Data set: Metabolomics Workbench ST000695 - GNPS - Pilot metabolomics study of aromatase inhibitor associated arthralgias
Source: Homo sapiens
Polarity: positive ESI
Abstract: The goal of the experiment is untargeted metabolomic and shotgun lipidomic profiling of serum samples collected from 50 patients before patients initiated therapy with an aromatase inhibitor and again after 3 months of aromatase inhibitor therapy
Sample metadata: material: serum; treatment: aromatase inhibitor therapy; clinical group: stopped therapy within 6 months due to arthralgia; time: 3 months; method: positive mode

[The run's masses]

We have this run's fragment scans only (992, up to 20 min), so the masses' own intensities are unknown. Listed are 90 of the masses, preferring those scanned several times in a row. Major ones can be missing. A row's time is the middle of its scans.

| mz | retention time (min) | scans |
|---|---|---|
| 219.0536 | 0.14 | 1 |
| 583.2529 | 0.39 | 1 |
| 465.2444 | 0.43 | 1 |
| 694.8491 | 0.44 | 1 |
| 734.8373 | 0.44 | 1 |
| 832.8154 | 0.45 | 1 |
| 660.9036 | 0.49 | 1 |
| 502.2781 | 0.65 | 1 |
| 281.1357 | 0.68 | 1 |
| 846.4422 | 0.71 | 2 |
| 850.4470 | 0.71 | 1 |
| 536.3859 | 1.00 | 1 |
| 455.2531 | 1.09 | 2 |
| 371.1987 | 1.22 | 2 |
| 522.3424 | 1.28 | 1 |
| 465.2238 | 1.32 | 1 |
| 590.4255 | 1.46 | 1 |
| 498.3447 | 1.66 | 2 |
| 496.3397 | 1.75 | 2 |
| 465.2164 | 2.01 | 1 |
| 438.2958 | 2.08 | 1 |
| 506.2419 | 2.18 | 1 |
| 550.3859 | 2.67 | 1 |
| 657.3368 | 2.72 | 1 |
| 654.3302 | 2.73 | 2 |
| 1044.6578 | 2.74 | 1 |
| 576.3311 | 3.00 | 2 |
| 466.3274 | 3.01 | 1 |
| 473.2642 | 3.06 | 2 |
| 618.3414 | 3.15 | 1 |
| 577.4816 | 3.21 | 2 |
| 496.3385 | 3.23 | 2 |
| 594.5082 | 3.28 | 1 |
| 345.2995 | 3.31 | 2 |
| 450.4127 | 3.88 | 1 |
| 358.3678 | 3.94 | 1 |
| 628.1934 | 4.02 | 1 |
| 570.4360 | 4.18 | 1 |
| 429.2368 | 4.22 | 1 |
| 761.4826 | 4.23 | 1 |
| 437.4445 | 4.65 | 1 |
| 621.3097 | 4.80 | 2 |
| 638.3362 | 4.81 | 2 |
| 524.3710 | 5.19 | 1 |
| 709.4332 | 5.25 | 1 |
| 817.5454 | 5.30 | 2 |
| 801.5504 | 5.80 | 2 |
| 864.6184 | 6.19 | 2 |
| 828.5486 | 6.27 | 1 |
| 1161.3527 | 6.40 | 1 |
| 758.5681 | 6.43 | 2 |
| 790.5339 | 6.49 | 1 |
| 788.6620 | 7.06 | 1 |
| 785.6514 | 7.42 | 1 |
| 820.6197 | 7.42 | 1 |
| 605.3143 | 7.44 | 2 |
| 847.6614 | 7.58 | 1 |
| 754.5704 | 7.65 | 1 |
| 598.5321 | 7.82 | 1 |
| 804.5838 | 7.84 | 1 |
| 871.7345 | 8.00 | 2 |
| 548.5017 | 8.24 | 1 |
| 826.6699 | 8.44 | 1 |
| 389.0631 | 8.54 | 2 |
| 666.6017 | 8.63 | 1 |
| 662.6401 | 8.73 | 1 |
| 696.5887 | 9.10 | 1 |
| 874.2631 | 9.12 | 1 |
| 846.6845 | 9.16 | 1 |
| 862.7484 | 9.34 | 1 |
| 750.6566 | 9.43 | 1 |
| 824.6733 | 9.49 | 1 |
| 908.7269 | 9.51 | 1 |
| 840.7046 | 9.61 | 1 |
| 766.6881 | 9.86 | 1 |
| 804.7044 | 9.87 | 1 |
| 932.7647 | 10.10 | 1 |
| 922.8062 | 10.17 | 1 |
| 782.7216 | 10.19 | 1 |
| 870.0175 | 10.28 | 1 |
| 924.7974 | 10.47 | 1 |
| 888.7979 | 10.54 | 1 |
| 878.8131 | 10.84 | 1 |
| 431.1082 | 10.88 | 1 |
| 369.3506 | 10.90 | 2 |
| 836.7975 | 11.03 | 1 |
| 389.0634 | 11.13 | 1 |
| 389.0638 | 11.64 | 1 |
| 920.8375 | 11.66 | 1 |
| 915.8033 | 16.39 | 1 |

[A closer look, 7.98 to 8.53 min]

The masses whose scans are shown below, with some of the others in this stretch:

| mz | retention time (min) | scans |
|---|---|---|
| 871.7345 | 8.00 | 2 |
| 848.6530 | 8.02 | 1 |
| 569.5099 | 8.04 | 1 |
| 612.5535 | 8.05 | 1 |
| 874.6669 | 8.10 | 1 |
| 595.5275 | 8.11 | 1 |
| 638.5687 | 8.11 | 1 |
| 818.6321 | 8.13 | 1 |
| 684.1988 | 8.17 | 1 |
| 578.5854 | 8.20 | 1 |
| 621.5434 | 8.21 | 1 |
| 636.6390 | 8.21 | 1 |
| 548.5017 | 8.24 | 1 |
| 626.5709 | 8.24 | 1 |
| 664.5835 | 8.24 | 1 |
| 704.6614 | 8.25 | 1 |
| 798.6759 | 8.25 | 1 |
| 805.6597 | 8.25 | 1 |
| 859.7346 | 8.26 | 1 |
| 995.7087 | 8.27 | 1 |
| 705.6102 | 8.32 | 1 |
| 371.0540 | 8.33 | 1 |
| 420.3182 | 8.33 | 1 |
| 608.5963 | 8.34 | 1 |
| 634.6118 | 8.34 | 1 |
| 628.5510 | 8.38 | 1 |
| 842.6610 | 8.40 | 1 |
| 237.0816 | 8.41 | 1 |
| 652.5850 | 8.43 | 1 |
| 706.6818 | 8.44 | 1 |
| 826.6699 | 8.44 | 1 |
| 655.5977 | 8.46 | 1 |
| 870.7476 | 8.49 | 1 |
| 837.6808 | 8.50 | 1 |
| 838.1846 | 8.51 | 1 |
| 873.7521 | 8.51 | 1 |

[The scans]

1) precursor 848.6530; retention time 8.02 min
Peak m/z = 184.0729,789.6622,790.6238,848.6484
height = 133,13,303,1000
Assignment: Tentative composition C50H91NO7P+.
Fragment ions:
  848.6484 = C50H91NO7P+ precursor
  184.0729 = C5H15NO4P+

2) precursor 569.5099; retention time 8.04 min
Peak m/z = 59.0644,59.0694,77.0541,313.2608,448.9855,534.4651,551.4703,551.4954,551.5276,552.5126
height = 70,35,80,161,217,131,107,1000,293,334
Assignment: Tentative composition C35H69O5+.

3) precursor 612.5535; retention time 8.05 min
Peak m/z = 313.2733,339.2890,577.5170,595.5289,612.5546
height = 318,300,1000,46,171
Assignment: diacylglycerol; DG 16:0_18:1; C37H70O5; [M+NH4]+. Chain lengths come from the fragments; sn-positions and double-bond positions are open.
Fragment ions:
  612.5546 = C37H74NO5+ precursor
  595.5289 = C37H71O5+ loss of NH3
  577.5170 = C37H69O4+ loss of H2O + NH3
  339.2890 = C21H39O3+
  313.2733 = C19H37O3+

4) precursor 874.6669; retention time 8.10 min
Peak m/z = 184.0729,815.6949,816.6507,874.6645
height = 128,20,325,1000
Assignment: Tentative composition C52H93NO7P+.

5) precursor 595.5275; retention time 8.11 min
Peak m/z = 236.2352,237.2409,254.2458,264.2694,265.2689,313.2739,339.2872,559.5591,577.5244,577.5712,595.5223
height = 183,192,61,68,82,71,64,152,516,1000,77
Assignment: Comes out with scan 3, and together they fit one molecule, C37H70O5, as [M+NH4]+ there and [M+H]+ here. That would make the ion C37H71O5+.

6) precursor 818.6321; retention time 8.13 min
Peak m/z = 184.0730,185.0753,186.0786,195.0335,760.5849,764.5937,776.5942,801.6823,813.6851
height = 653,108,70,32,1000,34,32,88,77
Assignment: Tentative composition C47H90NNaO6P+. This ion alone may not settle the call.

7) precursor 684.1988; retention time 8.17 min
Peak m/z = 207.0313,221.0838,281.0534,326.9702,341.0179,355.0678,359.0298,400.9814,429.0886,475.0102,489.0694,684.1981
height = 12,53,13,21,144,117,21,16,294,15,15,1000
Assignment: Reads as siloxane background ion.

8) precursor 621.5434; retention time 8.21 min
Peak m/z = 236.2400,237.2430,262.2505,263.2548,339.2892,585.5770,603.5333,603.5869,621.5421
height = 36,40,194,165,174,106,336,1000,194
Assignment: Tentative composition C39H73O5+. Much of the strong signal is not assigned to this ion.

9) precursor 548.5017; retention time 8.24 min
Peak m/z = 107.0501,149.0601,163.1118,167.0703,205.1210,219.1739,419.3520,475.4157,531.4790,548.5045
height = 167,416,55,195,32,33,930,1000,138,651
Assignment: Composition C35H66NO3+; not identified further. Likely class: Fatty Acyls.
Fragment ions:
  548.5045 = C35H66NO3+ precursor
  531.4790 = C35H63O3+ loss of NH3
  475.4157 = C31H55O3+ loss of C4H11N
  419.3520 = C27H47O3+ loss of C8H19N
  167.0703 = C9H11O3+
  163.1118 = C11H15O+
  149.0601 = C9H9O2+
  107.0501 = C7H7O+

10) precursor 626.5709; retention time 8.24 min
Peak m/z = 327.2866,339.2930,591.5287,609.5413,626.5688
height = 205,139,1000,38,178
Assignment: Lipid: DG 17:0_18:1 (C38H72O5, [M+NH4]+).
Fragment ions:
  626.5688 = C38H76NO5+ precursor
  327.2866 = C20H39O3+

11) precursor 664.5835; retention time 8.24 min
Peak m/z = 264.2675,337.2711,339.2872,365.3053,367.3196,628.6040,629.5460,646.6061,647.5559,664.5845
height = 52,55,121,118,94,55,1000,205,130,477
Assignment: Tentative composition C41H78NO5+.
Fragment ions:
  664.5845 = C41H78NO5+ precursor
  647.5559 = C41H75O5+ loss of NH3
  629.5460 = C41H73O4+ loss of H2O + NH3
  367.3196 = C23H43O3+
  365.3053 = C23H41O3+
  339.2872 = C21H39O3+
  337.2711 = C21H37O3+
  264.2675 = C18H34N+

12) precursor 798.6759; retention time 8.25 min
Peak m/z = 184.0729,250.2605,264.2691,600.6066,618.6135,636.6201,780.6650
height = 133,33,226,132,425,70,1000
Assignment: Likely formula C47H91NO8 ([M+H]+, ion C47H92NO8+). Likely class: Sphingolipids.
Fragment ions:
  780.6650 = C47H90NO7+ loss of H2O
  618.6135 = C41H80NO2+ loss of C6H12O6
  600.6066 = C41H78NO+ loss of C6H14O7
  264.2691 = C18H34N+

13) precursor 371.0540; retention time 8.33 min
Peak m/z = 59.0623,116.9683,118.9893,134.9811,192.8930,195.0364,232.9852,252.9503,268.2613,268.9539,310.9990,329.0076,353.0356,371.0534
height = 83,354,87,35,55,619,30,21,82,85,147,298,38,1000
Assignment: Reads as metal adduct ion. This scan alone may not settle the call.

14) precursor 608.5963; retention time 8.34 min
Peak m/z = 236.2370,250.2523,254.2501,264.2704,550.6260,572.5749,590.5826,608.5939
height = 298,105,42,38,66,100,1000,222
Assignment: A weak lead: Cer 39:1;O2, C39H77NO3, [M+H]+.
Fragment ions:
  608.5939 = C39H78NO3+ precursor
  590.5826 = C39H76NO2+ loss of H2O
  572.5749 = C39H74NO+ loss of 2 H2O
  250.2523 = C17H32N+
  236.2370 = C16H30N+

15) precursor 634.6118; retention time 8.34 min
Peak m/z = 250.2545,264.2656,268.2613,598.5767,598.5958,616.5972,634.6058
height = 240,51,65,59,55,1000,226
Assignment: Composition C41H80NO3+; not identified further. This scan alone may not settle the call.

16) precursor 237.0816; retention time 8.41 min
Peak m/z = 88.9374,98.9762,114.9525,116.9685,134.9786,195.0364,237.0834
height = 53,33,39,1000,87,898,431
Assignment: Reads as inorganic or metal-containing ion.

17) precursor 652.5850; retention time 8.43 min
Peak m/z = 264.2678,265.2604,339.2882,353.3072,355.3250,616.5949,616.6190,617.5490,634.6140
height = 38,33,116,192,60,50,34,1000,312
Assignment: Likely formula C40H74O5 ([M+NH4]+, ion C40H78NO5+). Likely class: Glycerolipids.
Fragment ions:
  617.5490 = C40H73O4+ loss of H2O + NH3
  339.2882 = C21H39O3+

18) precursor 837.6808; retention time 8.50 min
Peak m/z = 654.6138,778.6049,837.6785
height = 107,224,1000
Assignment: Probably SM 42:1;O2, C47H95N2O6P, as [M+Na]+.
Fragment ions:
  837.6785 = C47H95N2NaO6P+ precursor
  778.6049 = C44H86NNaO6P+ loss of C3H9N

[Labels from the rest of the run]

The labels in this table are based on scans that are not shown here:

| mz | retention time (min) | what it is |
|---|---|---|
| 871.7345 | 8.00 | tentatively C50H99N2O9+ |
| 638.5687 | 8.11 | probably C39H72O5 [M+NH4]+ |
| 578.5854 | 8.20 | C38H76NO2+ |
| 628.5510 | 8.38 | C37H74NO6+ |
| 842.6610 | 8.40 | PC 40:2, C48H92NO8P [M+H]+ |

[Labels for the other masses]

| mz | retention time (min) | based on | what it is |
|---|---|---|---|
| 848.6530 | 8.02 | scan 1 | tentatively C50H91NO7P+ |
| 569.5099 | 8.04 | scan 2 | tentatively C35H69O5+ |
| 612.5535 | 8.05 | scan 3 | DG 16:0_18:1, C37H70O5 [M+NH4]+ |
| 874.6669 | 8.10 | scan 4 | tentatively C52H93NO7P+ |
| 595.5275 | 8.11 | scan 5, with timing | probably [M+H]+ of the molecule that gives 612.5535 (DG 16:0_18:1) |
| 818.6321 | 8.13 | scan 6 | tentatively C47H90NNaO6P+ |
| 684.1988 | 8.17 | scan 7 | probably a siloxane background ion |
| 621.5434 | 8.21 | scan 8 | tentatively C39H73O5+ (the spectrum may be mixed) |
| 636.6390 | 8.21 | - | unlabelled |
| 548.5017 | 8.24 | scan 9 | C35H66NO3+ |
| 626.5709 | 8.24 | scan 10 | DG 17:0_18:1, C38H72O5 [M+NH4]+ |
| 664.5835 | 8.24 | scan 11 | tentatively C41H78NO5+ |
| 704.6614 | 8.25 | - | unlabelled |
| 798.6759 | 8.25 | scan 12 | probably C47H91NO8 [M+H]+ |
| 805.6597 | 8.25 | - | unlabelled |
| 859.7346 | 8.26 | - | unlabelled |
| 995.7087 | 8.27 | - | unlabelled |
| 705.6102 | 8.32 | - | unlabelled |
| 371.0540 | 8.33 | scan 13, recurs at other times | probably a metal adduct ion (perhaps background, or a peak's tail) |
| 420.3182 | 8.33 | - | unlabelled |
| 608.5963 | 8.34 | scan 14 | tentatively Cer 39:1;O2, C39H77NO3 [M+H]+ |
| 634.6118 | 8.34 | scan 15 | probably C41H80NO3+ |
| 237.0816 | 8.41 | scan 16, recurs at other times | probably an inorganic or metal-containing ion (perhaps background, or a peak's tail) |
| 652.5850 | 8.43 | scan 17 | probably C40H74O5 [M+NH4]+ |
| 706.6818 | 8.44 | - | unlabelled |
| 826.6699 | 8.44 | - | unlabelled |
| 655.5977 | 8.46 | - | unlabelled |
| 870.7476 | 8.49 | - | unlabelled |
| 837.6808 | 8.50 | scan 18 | likely SM 42:1;O2, C47H95N2O6P [M+Na]+ |
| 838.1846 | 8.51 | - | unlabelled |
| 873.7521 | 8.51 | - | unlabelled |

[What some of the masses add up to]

- At 8.05 min, 2 masses probably come from one molecule, DG 16:0_18:1 (C37H70O5): 612.5535 [M+NH4]+ and 595.5275 [M+H]+.